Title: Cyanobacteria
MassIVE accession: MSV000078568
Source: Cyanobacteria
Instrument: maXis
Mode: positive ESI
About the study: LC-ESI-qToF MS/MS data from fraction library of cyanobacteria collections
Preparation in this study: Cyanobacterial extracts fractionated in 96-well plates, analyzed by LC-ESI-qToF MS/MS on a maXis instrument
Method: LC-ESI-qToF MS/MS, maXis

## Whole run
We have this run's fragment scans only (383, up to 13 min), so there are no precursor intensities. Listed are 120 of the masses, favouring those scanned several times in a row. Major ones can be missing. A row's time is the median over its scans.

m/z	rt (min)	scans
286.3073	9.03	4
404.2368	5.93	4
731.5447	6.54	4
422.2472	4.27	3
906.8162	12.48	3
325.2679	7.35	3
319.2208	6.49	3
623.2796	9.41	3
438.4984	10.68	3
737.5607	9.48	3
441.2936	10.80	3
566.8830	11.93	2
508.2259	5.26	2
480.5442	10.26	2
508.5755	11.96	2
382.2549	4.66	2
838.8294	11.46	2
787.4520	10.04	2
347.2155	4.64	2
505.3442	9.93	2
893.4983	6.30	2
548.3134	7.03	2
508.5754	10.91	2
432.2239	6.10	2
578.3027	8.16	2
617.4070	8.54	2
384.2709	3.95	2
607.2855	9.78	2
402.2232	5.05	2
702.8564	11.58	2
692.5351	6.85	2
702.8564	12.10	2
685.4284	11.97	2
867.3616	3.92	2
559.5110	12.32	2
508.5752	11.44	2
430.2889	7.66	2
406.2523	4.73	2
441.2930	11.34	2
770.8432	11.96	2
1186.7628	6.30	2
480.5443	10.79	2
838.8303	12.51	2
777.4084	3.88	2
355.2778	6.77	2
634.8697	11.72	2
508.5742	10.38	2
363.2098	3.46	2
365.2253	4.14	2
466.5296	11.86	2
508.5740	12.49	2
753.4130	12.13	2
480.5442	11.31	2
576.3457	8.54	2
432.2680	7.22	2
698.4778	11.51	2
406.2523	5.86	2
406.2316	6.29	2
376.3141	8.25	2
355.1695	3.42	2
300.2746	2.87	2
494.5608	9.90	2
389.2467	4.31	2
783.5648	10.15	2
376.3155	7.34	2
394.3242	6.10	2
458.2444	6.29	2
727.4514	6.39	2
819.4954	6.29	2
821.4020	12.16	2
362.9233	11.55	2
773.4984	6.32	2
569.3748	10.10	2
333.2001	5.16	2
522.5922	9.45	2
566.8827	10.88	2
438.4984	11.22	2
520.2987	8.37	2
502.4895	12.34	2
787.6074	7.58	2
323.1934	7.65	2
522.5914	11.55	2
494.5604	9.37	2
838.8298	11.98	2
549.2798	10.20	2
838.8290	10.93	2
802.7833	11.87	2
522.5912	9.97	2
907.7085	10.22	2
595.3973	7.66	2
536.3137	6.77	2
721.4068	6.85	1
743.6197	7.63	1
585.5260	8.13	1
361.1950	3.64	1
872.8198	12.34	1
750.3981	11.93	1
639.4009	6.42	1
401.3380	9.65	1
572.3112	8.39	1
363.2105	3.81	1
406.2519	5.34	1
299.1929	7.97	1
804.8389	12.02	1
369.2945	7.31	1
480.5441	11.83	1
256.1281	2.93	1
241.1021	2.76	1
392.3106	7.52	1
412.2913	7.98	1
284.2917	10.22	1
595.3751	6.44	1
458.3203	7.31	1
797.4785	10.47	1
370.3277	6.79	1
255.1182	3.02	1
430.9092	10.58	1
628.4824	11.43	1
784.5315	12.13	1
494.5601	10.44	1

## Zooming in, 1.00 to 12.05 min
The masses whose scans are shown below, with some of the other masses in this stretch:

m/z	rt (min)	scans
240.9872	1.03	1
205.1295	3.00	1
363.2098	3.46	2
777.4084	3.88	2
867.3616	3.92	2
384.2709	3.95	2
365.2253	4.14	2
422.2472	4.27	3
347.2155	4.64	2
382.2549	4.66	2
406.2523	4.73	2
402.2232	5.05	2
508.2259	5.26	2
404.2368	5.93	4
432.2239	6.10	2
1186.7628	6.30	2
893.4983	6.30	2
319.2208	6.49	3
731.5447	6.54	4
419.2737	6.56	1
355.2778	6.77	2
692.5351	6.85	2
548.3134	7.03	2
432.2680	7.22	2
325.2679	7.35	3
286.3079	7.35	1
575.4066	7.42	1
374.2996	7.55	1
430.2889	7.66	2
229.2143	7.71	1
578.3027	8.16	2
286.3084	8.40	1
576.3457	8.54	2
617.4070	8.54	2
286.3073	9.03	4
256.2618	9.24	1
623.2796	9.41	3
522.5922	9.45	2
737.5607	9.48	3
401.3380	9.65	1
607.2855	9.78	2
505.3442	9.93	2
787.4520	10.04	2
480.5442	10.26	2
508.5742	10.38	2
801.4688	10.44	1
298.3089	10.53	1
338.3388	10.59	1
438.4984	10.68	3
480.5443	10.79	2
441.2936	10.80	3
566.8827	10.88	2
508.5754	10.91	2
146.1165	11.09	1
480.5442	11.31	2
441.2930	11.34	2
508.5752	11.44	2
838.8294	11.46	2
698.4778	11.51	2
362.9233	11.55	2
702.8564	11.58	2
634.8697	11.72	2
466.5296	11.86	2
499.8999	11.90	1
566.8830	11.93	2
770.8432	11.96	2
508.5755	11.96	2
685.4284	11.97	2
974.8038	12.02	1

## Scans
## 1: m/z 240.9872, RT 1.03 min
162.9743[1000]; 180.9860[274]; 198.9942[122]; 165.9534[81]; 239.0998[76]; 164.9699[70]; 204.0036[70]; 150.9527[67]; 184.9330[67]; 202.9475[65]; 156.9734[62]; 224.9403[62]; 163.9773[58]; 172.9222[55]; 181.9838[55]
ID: Likely inorganic or metal-containing ion. Confidence 0.80.

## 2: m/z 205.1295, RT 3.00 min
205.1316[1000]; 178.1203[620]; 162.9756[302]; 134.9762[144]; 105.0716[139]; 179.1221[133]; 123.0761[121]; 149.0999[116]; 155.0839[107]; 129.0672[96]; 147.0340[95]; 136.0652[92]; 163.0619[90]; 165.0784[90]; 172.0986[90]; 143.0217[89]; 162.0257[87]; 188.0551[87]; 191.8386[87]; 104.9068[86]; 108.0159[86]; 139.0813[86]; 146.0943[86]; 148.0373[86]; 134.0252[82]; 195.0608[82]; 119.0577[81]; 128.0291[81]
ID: Ion formula probably C10H18N2NaO+. This scan alone may not settle the call.

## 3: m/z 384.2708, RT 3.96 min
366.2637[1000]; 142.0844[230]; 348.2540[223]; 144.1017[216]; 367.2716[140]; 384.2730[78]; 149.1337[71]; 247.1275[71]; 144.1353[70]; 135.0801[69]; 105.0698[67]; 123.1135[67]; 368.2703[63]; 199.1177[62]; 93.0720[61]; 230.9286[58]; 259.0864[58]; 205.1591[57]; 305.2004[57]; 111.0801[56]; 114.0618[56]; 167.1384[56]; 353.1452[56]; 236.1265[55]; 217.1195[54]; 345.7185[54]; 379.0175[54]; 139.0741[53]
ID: Ion formula probably C21H38NO5+. Confidence 0.55.
Peak formulas, by exact mass: 105.0698 C8H9+; 111.0801 C7H11O+; 135.0801 C9H11O+; 139.0741 C8H11O2+; 142.0844 C7H12NO2+; 144.1017 C7H14NO2+; 149.1337 C11H17+; 205.1591 C14H21O+; 348.2540 C21H34NO3+ (loss of 2 H2O); 366.2637 C21H36NO4+ (loss of H2O); 384.2730 precursor

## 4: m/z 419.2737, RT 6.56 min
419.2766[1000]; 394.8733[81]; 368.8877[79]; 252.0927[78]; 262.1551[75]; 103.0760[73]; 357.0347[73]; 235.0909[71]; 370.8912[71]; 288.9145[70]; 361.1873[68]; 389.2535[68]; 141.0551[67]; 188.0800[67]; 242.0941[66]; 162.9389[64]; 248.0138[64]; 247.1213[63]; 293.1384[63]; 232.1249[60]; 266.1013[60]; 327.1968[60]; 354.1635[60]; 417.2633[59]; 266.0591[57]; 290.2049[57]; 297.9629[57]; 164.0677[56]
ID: Ion formula probably C23H40NaO5+. This ion alone may not settle the call.

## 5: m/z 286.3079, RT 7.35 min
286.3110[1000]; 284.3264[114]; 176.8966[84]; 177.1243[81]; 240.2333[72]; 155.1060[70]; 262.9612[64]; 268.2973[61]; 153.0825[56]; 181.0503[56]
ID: Ion formula probably C18H40NO+. This scan alone may not settle the call.

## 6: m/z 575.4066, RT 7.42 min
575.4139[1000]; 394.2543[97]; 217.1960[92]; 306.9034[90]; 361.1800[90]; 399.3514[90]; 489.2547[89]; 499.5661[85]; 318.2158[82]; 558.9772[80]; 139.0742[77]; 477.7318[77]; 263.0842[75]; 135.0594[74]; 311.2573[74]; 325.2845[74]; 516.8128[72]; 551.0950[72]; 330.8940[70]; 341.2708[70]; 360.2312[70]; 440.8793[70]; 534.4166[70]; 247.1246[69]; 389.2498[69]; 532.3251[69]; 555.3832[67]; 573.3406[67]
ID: Ion formula probably C36H56NaO4+. This ion alone may not settle the call.

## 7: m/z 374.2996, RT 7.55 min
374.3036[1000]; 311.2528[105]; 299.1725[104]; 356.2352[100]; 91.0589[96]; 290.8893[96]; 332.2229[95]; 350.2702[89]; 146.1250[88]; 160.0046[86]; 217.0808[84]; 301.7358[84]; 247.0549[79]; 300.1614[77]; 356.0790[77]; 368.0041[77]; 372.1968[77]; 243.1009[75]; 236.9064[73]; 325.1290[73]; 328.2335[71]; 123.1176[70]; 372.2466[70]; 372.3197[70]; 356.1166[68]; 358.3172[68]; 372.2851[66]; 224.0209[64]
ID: Ion formula probably C22H41NNaO2+. This ion alone may not settle the call.

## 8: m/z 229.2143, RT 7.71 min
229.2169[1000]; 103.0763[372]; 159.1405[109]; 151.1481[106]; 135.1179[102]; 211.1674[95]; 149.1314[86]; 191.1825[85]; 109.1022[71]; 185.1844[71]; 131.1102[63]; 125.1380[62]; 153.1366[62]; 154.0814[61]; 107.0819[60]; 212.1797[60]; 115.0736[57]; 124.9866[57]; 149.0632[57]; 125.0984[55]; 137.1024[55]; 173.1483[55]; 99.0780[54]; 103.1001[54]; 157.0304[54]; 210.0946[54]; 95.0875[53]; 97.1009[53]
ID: Composition C14H29O2+; not identified further. This scan alone may not settle the call.

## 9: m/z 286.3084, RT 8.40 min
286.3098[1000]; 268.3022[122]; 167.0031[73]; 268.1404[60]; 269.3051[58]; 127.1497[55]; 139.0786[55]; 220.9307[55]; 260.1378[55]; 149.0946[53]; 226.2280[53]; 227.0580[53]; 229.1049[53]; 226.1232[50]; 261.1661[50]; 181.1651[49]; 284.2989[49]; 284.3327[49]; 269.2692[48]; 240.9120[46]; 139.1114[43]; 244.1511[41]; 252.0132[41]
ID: Ion formula probably C18H40NO+. This scan alone may not settle the call.

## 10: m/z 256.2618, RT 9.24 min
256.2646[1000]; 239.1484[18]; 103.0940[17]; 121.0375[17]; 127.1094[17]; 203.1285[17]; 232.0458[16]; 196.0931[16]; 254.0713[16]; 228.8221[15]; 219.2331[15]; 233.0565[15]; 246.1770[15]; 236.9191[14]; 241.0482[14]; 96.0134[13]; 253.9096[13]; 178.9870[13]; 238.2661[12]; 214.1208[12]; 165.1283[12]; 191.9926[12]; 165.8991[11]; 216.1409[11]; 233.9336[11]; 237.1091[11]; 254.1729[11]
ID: Ion formula probably C16H34NO+. This scan alone may not settle the call.

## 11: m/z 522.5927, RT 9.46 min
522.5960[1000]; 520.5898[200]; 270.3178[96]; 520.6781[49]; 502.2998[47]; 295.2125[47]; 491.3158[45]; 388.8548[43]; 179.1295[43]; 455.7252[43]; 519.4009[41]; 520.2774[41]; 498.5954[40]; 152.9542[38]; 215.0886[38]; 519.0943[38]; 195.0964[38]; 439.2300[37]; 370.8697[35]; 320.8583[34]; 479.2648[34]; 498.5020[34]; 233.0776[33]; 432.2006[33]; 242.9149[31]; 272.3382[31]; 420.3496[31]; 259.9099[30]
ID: Ion formula probably C36H76N+. This scan alone may not settle the call.

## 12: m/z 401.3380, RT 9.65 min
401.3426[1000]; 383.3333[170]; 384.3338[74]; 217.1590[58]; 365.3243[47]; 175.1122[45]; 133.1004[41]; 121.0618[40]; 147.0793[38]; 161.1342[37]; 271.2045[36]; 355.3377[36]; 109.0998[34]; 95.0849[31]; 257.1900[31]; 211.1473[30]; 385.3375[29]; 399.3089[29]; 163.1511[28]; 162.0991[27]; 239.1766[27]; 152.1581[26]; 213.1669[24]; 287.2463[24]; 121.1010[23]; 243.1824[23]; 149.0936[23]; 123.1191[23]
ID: Ion formula probably C27H45O2+. Confidence 0.84.
Peak formulas, by exact mass: 95.0849 C7H11+; 109.0998 C8H13+; 121.1010 C9H13+; 133.1004 C10H13+; 147.0793 C10H11O+; 161.1342 C12H17+; 175.1122 C12H15O+; 211.1473 C16H19+; 217.1590 C15H21O+; 257.1900 C18H25O+; 271.2045 C19H27O+; 355.3377 C26H43+ (loss of CH2O2); 365.3243 C27H41+ (loss of 2 H2O); 383.3333 C27H43O+ (loss of H2O); 401.3426 precursor
Chance of each structure: alfacalcidol, C=C1C(=CC=C2CCCC3(C)C2CCC3C(C)CCCC(C)C)CC(O)CC1O as [M+H]+, p=20%; 7-Dehydrocholesterol 5,6-oxide, CC(C)CCCC(C)C1CCC2C3=CC4OC45CC(O)CCC5(C)C3CCC21C as [M+H]+, p=4%; cholestan-6-oxo-3,5-diol (LMST01010126), CC(C)CCCC(C)C1CCC2C3CC(=O)C4(O)CC(O)CCC4(C)C3CCC12C as [M+H-H2O]+, p=4%; something else, p=72%

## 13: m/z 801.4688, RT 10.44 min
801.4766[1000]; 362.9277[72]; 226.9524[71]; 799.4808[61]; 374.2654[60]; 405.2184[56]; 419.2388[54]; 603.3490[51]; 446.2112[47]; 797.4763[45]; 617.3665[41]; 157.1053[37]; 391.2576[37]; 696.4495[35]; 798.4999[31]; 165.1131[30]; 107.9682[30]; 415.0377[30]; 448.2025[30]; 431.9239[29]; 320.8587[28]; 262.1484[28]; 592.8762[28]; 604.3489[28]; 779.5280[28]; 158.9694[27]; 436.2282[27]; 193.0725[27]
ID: Ion formula probably C43H70NaO12+. This scan alone may not settle the call.

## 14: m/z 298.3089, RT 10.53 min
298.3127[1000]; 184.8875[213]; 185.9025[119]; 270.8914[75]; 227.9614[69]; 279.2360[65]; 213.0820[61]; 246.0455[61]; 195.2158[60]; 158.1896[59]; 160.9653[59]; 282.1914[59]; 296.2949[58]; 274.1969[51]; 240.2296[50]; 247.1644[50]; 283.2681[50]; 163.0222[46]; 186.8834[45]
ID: Ion formula probably C19H40NO+. This scan alone may not settle the call.

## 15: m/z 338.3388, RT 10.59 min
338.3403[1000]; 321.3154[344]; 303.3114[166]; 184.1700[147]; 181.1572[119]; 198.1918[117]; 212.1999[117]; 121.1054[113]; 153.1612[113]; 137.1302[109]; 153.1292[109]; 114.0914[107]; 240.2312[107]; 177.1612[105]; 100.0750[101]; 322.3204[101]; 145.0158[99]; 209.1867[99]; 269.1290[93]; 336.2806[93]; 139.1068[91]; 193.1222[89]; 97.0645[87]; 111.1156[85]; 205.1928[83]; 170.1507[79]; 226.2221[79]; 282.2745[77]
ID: Tentatively the lipid FA 22:1 amide (C22H43NO, [M+H]+).

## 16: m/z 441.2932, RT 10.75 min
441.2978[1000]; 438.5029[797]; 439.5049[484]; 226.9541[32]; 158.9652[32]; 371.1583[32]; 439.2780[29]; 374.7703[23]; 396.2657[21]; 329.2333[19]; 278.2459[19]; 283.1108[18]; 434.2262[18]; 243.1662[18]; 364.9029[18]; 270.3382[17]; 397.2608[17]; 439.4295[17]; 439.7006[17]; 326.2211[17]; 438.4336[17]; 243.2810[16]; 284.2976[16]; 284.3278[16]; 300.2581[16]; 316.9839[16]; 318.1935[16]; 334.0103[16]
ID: Ion formula probably C26H42NaO4+. Much of the strong signal is not assigned to this ion.

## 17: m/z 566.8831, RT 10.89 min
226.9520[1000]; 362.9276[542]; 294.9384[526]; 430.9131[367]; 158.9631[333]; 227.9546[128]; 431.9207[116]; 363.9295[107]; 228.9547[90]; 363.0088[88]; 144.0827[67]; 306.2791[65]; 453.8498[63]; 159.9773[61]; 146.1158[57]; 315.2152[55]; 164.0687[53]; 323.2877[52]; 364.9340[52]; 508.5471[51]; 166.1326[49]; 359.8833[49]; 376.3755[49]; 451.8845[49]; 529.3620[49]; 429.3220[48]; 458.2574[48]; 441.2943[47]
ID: Likely inorganic or metal-containing ion. Confidence 0.80.

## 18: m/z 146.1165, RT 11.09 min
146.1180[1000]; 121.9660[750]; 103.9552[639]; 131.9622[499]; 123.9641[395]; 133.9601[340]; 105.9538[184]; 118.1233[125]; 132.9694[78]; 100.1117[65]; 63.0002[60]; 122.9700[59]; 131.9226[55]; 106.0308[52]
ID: Likely inorganic or metal-containing ion. Confidence 0.80.

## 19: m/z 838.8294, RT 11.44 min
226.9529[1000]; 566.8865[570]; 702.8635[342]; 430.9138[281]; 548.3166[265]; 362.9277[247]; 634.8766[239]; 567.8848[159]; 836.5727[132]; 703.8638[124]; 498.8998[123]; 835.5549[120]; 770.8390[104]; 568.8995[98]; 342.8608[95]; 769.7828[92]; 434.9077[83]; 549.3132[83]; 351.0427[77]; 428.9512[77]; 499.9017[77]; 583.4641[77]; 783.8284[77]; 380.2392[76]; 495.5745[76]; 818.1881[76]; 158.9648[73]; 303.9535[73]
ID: Probably not a sample metabolite as such: salt cluster ion, C12H8O20F6Na11+. This scan alone may not settle the call. Confidence 0.63.

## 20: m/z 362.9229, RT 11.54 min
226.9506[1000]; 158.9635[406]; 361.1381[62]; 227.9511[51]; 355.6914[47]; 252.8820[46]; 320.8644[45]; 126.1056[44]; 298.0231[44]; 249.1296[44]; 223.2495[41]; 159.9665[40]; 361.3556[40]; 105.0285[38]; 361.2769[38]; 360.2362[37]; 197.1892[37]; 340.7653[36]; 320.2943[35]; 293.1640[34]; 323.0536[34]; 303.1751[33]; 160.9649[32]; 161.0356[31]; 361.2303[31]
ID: Likely salt cluster ion. Confidence 0.80.

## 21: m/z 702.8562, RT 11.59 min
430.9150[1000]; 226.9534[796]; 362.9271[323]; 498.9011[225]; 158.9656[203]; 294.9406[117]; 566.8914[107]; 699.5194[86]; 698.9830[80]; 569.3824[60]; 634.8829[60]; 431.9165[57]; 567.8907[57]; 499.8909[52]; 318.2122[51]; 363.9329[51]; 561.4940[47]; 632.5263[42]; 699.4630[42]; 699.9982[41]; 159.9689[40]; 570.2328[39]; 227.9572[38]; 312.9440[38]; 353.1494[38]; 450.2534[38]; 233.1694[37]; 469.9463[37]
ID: Probably not a sample metabolite as such: salt cluster ion, C10H6O16F6Na9+. Confidence 0.91.

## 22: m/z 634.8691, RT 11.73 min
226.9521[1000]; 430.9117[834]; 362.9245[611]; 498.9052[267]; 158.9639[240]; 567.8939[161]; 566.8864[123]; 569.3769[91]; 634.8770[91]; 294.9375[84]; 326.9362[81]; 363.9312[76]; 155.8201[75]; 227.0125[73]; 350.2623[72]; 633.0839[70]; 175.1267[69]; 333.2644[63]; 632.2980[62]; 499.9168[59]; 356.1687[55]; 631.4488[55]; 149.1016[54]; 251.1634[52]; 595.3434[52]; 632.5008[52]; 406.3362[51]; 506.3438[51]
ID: Likely inorganic or metal-containing ion. Confidence 0.80.

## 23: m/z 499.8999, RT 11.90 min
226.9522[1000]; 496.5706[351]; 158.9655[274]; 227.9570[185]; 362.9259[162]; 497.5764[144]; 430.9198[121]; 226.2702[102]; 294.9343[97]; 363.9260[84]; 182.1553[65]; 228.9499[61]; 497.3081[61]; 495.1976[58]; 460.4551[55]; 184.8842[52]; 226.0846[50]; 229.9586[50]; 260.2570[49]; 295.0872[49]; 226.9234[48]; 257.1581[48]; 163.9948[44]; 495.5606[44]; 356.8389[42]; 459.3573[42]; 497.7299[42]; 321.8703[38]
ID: Likely inorganic or metal-containing ion. Confidence 0.80.

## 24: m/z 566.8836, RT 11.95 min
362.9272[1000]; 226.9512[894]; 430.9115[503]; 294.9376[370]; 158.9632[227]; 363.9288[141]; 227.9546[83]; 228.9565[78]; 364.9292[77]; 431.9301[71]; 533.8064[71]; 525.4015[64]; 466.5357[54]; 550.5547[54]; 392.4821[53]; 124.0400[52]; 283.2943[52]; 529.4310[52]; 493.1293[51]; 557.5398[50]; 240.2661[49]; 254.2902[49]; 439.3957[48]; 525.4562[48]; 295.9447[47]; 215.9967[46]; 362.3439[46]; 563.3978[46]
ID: Likely inorganic or metal-containing ion. Confidence 0.80.

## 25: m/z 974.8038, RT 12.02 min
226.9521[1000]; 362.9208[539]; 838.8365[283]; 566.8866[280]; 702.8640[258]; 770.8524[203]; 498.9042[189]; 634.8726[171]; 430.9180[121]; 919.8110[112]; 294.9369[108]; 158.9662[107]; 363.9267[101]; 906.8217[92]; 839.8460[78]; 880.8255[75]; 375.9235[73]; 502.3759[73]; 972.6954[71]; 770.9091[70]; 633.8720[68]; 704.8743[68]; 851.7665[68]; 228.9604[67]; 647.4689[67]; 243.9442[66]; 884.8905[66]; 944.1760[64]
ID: Probably not a sample metabolite as such: salt cluster ion, C14H14O28Na15+. This scan alone may not settle the call. Confidence 0.64.

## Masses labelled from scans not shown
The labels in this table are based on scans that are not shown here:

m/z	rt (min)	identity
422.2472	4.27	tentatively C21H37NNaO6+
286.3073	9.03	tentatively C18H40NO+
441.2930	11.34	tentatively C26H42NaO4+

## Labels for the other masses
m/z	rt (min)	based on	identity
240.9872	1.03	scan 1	probably an inorganic or metal-containing ion
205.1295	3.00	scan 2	tentatively C10H18N2NaO+
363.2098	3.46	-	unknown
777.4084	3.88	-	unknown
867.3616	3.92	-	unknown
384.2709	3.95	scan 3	tentatively C21H38NO5+
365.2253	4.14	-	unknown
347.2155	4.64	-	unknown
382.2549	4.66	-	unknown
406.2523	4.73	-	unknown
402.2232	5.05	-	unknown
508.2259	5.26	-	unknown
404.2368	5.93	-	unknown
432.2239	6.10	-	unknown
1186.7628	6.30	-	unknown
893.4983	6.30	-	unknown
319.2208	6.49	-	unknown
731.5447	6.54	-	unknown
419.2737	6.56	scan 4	tentatively C23H40NaO5+
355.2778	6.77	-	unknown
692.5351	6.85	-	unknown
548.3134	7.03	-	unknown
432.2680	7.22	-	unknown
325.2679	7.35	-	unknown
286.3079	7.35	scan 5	tentatively C18H40NO+
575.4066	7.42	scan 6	tentatively C36H56NaO4+
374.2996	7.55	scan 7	tentatively C22H41NNaO2+
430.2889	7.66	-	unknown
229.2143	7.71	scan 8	probably C14H29O2+
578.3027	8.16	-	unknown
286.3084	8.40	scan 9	tentatively C18H40NO+
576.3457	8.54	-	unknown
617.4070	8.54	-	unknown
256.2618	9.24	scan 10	tentatively C16H34NO+
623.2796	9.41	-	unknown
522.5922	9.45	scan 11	tentatively C36H76N+
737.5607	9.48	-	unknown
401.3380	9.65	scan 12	tentatively C27H45O2+
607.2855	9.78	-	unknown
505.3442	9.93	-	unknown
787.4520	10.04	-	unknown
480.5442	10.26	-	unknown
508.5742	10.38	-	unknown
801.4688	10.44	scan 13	tentatively C43H70NaO12+
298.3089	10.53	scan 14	tentatively C19H40NO+
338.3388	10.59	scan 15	tentatively FA 22:1 amide, C22H43NO [M+H]+, usually a lab contaminant
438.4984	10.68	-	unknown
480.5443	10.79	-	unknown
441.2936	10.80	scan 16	tentatively C26H42NaO4+ (the spectrum may be mixed)
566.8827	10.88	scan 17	probably an inorganic or metal-containing ion
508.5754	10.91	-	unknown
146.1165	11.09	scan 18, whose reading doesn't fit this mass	unknown
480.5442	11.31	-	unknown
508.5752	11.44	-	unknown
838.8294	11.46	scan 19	probably a salt cluster ion
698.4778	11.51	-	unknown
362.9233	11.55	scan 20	probably a salt cluster ion
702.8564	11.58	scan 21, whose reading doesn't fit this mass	unknown
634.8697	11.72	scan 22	probably an inorganic or metal-containing ion
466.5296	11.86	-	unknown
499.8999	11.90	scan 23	probably an inorganic or metal-containing ion
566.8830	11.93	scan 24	probably an inorganic or metal-containing ion
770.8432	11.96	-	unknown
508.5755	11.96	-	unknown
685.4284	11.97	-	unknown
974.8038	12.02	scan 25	probably a salt cluster ion